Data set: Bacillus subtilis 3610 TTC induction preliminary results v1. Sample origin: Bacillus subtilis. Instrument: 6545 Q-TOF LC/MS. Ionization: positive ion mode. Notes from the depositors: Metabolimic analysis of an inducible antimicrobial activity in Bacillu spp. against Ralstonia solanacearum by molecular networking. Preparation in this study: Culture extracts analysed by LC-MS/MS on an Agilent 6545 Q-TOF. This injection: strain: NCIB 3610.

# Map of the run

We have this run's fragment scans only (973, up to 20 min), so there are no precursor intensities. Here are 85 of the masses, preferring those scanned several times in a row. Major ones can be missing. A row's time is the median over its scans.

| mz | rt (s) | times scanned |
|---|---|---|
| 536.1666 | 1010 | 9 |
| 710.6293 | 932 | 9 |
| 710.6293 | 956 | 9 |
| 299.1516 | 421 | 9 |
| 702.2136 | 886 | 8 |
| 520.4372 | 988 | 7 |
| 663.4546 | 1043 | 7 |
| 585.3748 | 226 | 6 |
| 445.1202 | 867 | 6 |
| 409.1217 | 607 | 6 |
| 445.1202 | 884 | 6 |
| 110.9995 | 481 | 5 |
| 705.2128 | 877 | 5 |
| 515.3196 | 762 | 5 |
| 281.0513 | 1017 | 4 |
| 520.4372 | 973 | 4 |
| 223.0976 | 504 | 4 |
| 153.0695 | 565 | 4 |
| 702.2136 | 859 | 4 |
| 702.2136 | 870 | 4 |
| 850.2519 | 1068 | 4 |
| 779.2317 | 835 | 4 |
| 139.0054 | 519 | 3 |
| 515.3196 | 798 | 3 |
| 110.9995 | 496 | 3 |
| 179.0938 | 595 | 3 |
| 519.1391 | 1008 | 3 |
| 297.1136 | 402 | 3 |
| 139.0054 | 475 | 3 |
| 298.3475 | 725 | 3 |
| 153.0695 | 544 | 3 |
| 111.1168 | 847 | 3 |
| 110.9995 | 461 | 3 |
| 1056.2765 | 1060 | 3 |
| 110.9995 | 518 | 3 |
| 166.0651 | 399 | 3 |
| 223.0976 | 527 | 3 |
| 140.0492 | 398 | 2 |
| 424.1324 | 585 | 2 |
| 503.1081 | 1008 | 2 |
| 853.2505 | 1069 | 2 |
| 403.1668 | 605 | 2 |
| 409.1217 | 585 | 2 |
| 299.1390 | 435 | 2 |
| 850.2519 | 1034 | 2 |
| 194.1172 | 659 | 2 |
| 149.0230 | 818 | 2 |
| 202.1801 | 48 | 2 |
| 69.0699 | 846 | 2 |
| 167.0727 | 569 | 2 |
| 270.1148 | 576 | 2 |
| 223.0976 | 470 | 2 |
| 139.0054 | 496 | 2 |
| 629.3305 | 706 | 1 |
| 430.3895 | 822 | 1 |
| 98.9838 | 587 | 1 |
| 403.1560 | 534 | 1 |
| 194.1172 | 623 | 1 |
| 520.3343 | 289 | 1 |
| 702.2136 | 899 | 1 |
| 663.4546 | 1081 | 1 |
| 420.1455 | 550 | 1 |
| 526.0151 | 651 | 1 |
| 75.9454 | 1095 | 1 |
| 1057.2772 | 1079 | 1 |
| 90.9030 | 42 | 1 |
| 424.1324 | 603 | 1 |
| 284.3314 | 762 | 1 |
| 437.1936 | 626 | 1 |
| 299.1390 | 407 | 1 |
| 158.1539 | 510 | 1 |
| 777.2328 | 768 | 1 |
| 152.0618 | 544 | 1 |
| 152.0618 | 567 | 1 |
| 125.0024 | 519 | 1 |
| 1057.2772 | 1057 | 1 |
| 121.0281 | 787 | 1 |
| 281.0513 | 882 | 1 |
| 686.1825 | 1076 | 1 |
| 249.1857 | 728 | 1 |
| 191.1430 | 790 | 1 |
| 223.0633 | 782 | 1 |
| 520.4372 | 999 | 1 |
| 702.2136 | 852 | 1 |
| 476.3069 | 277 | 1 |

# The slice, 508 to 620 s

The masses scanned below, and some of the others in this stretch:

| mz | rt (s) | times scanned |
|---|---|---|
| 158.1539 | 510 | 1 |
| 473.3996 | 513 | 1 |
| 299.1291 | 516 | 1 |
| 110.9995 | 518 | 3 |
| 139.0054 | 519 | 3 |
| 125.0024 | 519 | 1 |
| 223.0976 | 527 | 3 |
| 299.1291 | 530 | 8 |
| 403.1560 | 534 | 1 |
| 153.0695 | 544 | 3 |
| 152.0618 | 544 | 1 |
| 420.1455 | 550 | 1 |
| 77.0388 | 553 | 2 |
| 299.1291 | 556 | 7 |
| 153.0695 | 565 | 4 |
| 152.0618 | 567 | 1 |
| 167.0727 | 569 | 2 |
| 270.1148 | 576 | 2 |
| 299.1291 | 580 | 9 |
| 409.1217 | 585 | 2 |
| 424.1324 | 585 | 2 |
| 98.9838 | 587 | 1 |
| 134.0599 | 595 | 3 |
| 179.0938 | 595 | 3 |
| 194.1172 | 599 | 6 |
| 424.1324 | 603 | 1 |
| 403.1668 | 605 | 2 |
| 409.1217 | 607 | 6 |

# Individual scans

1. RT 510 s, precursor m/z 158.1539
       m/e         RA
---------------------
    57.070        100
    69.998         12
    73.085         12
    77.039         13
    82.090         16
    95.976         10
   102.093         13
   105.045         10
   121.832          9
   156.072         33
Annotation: Composition C9H20NO+; not identified further.

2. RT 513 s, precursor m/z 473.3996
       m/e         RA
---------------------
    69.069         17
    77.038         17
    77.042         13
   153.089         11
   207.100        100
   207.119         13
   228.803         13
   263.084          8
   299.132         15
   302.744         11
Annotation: [M+H]+ of C31H52O3; a weak lead is alpha-TOCHOPHERYL ACETATE, CC(=O)Oc1c(C)c(C)c2c(c1C)CCC(C)(CCCC(C)CCCC(C)CCCC(C)C)O2 or something close to it. Likely class: Prenol lipids.
Peaks:
  69.069: C5H9+
  77.038: C6H5+
  207.100: C12H15O3+

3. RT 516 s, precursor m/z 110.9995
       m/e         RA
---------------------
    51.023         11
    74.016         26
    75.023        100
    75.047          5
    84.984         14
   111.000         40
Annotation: Best ion formula, uncertain: C6H4Cl+.
Possible structures for C6H3Cl [M+H]+ (probability):
  C#CC#CC=CCl (in silico), p=0.13
  3-chlorohex-3-en-1,5-diyne, C#CC=C(Cl)C#C, p=0.03
  not listed, p=0.84
Peaks:
  51.023: C4H3+ (loss of C2HCl)
  84.984: C4H2Cl+ (loss of C2H2)
  111.000: precursor

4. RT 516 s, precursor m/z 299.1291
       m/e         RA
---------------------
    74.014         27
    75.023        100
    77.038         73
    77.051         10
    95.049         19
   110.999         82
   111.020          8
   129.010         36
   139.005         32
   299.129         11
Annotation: Composition C19H15N4+; not identified further. A better scan would help confirm this.

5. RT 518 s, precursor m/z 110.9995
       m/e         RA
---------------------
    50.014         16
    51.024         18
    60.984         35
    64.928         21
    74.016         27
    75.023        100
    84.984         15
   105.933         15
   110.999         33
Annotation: Best ion formula, uncertain: C6H4Cl+.
Possible structures for C6H3Cl [M+H]+ (probability):
  C#CC#CC=CCl (in silico), p=0.13
  3-chlorohex-3-en-1,5-diyne, C#CC=C(Cl)C#C, p=0.03
  not listed, p=0.84
Peaks:
  50.014: C4H2+•
  51.024: C4H3+ (loss of C2HCl)
  60.984: C2H2Cl+ (loss of C4H2)
  84.984: C4H2Cl+ (loss of C2H2)
  110.999: precursor

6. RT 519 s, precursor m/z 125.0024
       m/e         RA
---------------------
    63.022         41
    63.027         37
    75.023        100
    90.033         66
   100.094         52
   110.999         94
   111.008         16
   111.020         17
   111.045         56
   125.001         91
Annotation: Not annotated.

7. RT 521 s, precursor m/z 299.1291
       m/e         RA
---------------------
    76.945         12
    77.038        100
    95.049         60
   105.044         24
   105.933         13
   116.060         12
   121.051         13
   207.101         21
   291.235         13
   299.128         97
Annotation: Composition C19H15N4+; not identified further. Likely class: Azoles.
Peaks:
  77.038: C6H5+
  95.049: C4H5N3+•
  105.044: C6H5N2+
  121.051: C5H5N4+
  299.128: precursor

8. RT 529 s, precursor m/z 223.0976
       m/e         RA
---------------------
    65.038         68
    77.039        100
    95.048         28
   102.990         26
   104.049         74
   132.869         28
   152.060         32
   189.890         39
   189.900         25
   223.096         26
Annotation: Likely formula C13H10N4 ([M+H]+, ion C13H11N4+). Some main peaks are unassigned, so the spectrum may be mixed.

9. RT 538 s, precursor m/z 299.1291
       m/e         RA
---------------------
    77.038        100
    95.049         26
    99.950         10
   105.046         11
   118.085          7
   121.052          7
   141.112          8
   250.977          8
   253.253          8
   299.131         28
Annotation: Composition C19H15N4+; not identified further. Likely class: Azoles.
Peaks:
  77.038: C6H5+
  299.131: precursor

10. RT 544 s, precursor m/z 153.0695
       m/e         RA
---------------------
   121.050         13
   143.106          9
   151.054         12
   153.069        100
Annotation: Composition C12H9+; not identified further. A better scan would help confirm this.

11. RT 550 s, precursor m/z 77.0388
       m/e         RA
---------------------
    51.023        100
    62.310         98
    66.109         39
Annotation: Best ion formula, uncertain: C6H5+. May be an in-source fragment. Some main peaks are unassigned, so the spectrum may be mixed.

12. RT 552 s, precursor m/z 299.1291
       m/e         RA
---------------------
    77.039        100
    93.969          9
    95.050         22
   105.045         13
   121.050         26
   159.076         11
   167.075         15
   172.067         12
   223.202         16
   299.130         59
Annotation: Composition C19H15N4+; not identified further. Likely class: Azoles.
Peaks:
  77.039: C6H5+
  105.045: C6H5N2+
  121.050: C5H5N4+
  299.130: precursor

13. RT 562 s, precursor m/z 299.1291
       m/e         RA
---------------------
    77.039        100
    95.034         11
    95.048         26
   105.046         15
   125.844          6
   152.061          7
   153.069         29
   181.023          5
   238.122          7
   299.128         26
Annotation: Composition C19H15N4+; not identified further. Likely class: Azoles.
Peaks:
  77.039: C6H5+
  95.048: C4H5N3+•
  153.069: C12H9+
  299.128: precursor

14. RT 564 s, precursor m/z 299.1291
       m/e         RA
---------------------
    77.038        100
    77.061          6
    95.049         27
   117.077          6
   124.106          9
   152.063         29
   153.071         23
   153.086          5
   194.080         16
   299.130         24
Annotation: Composition C19H15N4+; not identified further. Likely class: Azoles. A better scan would help confirm this.
Peaks:
  77.038: C6H5+
  152.063: C12H8+•
  153.071: C12H9+
  299.130: precursor

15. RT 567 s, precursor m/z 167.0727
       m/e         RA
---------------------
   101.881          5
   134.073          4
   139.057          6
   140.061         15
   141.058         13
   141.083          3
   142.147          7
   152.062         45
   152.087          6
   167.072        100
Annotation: Neutral losses: HCN to 140.061.

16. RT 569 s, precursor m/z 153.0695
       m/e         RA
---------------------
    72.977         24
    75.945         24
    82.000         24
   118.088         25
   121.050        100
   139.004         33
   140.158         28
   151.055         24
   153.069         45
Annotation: Best ion formula, uncertain: C12H9+. A better scan would help confirm this. Some main peaks are unassigned, so the spectrum may be mixed.

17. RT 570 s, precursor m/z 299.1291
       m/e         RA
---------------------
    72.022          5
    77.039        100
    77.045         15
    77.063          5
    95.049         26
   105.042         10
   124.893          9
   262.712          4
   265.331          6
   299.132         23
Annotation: Composition C19H15N4+; not identified further. Likely class: Azoles. A better scan would help confirm this.
Peaks:
  77.039: C6H5+
  299.132: precursor

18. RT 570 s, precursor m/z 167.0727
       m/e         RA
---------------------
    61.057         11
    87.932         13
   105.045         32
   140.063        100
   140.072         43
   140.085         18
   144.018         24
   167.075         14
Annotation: Neutral losses: HCN to 140.063.

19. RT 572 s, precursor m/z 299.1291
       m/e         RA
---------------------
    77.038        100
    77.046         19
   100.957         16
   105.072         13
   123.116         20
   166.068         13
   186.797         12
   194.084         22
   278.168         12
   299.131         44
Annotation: Best ion formula, uncertain: C19H15N4+.

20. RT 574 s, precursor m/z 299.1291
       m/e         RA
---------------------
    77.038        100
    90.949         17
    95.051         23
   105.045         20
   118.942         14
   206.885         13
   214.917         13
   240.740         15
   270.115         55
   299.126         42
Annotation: Composition C19H15N4+; not identified further.

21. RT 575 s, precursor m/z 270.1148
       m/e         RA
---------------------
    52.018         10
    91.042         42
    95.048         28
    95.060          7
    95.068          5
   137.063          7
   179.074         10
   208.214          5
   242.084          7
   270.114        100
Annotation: Neutral losses: C2H4 to 242.084. Candidate ion formulas, none certain: C13H20NO3S+ 0.14.

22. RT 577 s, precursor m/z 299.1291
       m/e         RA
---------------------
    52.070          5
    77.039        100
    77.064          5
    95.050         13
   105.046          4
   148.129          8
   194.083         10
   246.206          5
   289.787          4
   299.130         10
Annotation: Composition C19H15N4+; not identified further. Likely class: Azoles. A better scan would help confirm this.
Peaks:
  77.039: C6H5+
  194.083: C13H10N2+•
  299.130: precursor

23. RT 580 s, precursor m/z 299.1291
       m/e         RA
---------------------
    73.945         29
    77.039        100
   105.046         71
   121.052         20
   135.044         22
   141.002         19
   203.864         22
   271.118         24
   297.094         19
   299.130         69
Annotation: Composition C19H15N4+; not identified further. Likely class: Azoles.
Peaks:
  77.039: C6H5+
  105.046: C6H5N2+
  121.052: C5H5N4+
  299.130: precursor

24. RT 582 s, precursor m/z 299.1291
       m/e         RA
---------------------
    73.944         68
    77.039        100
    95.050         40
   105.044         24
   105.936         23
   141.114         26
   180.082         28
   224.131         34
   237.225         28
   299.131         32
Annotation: Composition C19H15N4+; not identified further. Some main peaks are unassigned, so the spectrum may be mixed.

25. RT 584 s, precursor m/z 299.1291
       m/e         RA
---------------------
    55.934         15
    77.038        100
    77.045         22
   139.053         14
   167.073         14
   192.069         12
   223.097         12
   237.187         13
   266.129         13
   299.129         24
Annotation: Best ion formula, uncertain: C19H15N4+. Likely class: Azoles.
Peaks:
  77.038: C6H5+
  139.053: C11H7+
  167.073: C12H9N+•
  192.069: C13H8N2+•
  223.097: C13H11N4+ (loss of C6H4)
  299.129: precursor

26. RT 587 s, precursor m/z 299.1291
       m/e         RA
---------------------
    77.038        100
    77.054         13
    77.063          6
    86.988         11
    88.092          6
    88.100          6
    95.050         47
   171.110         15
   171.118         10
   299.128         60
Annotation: Composition C19H15N4+; not identified further. Likely class: Azoles.
Peaks:
  77.038: C6H5+
  299.128: precursor

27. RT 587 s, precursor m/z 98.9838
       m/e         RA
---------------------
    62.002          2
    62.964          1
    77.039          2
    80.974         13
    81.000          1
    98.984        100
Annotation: Best ion formula, uncertain: CH4ClO3+. A better scan would help confirm this.
Possible structures for CH3ClO3 [M+H]+ (probability):
  chloromethanetriol, OC(O)(O)Cl, p=0.25
  not listed, p=0.75
Peaks:
  62.964: CClO+ (loss of 2 H2O)
  80.974: CH2ClO2+ (loss of H2O)
  98.984: precursor

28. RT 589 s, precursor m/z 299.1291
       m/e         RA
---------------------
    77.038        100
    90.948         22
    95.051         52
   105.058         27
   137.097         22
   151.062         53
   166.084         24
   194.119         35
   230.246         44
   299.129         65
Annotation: [M]+ of C19H15N4: Triphenyltetrazolium, c1ccc(-c2nn(-c3ccccc3)[n+](-c3ccccc3)n2)cc1. Some main peaks are unassigned, so the spectrum may be mixed.

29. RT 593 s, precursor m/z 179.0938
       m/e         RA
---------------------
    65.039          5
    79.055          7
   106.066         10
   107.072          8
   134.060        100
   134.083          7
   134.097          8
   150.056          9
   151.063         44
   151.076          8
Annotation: Neutral losses: C2H4 to 151.063.

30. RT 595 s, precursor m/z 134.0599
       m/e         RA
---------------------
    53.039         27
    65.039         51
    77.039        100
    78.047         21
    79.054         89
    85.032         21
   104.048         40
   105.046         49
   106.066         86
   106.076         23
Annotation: Likely formula C8H7NO ([M+H]+, ion C8H8NO+). A better scan would help confirm this.
Possible structures for C8H7NO [M+H]+ (probability):
  Isoindolin-1-one, OC1=NCc2ccccc21, p=0.16
  2-Oxindole, O=C1Cc2ccccc2N1, p=0.03
  5-hydroxyindole, Oc1ccc2[nH]ccc2c1, p=0.03
  not listed, p=0.78
Peaks:
  53.039: C4H5+ (loss of C4H3NO)
  65.039: C5H5+ (loss of C3H3NO)
  77.039: C6H5+ (loss of C2H3NO)
  78.047: C6H6+•
  79.054: C6H7+ (loss of C2HNO)
  106.066: C7H8N+ (loss of CO)

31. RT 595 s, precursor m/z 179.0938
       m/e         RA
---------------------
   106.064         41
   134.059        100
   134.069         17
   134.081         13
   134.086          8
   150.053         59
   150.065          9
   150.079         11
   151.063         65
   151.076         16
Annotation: Neutral losses: C2H4 to 151.063.

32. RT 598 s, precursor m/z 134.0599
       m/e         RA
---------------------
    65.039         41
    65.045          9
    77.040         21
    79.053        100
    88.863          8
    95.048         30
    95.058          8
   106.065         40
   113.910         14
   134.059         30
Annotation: Composition C8H8NO+; not identified further. A better scan would help confirm this.
Possible structures (probability):
  2-Amino-3-methylbenzoic acid, Cc1cccc(C(=O)O)c1N as [M+H-H2O]+, p=0.23
  indolin-3-one, O=C1CNc2ccccc21 as [M+H]+, p=0.03
  not listed, p=0.74
Peaks:
  65.039: C5H5+ (loss of C3H3NO)
  77.040: C6H5+ (loss of C2H3NO)
  79.053: C6H7+ (loss of C2HNO)
  106.065: C7H8N+ (loss of CO)
  134.059: precursor

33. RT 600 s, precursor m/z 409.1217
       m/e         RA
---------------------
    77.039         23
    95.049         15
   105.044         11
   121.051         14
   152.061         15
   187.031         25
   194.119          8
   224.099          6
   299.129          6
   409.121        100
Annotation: No annotation.

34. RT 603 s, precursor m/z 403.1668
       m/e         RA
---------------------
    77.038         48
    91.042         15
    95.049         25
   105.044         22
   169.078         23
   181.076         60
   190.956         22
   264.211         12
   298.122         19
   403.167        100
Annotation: Best ion formula, uncertain: C25H19N6+.
Peaks:
  77.038: C6H5+
  91.042: C6H5N+•
  181.076: C12H9N2+
  298.122: C19H14N4+•
  403.167: precursor

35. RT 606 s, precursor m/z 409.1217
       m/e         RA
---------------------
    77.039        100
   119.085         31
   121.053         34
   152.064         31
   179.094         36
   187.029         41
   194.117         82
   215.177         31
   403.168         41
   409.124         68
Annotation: No confident match or formula.

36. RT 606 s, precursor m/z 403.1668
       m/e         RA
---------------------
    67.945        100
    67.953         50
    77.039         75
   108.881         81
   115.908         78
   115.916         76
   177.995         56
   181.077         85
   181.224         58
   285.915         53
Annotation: Best ion formula, uncertain: C25H19N6+. A better scan would help confirm this. Some main peaks are unassigned, so the spectrum may be mixed.

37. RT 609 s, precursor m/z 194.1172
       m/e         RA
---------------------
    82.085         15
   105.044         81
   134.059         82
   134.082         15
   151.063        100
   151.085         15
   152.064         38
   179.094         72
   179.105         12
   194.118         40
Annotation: Likely formula C11H15NO2 ([M+H]+, ion C11H16NO2+).
Possible structures for C11H15NO2 [M+H]+ (probability):
  Ethyl 4-(dimethylamino)benzoate, CCOC(=O)c1ccc(N(C)C)cc1, p=0.43
  m-Cumenyl methylcarbamate, CNC(=O)Oc1cccc(C(C)C)c1, p=0.07
  not listed, p=0.50
Peaks:
  134.059: C8H8NO+ (loss of C3H8O)
  151.063: C8H9NO2+•
  179.094: C10H13NO2+•
  194.118: precursor

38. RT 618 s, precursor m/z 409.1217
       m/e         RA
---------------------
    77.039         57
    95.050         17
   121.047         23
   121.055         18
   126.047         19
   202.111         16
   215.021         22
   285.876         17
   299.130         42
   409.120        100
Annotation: Candidate ion formulas, none certain: C20H20F3N2O2S+ 0.12.

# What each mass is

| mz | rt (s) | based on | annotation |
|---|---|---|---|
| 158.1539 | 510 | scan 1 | probably C9H20NO+ |
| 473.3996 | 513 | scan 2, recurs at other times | tentatively alpha-TOCHOPHERYL ACETATE or an isomer, C31H52O3 [M+H]+ (perhaps background, or a peak's tail) |
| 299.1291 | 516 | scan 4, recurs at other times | probably C19H15N4+ (perhaps background, or a peak's tail) |
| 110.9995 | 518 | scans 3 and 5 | tentatively C6H4Cl+ |
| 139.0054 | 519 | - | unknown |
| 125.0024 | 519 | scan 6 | unknown |
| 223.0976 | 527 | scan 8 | probably C13H10N4 [M+H]+ (the spectrum may be mixed) |
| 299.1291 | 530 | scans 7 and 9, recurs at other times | C19H15N4+ (perhaps background, or a peak's tail) |
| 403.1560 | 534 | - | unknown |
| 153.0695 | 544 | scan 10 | probably C12H9+ |
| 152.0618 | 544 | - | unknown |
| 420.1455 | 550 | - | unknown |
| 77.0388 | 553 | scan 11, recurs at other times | tentatively C6H5+ (the spectrum may be mixed) (perhaps background, or a peak's tail) |
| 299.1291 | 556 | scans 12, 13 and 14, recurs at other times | C19H15N4+ (perhaps background, or a peak's tail) |
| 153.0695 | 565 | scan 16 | tentatively C12H9+ (the spectrum may be mixed) |
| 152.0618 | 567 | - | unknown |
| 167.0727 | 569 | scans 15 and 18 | unknown |
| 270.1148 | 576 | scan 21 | unknown |
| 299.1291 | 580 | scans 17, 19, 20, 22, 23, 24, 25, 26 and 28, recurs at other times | likely Triphenyltetrazolium, C19H15N4 [M]+ (the spectrum may be mixed), usually a lab contaminant (perhaps background, or a peak's tail) |
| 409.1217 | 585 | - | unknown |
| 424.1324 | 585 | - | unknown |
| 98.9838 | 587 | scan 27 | tentatively CH4ClO3+ |
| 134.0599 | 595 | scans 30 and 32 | probably C8H7NO [M+H]+ |
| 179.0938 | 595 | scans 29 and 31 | unknown |
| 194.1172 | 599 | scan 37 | probably C11H15NO2 [M+H]+ |
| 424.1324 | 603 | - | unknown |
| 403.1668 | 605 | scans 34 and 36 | tentatively C25H19N6+ |
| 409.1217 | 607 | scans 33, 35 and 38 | unknown |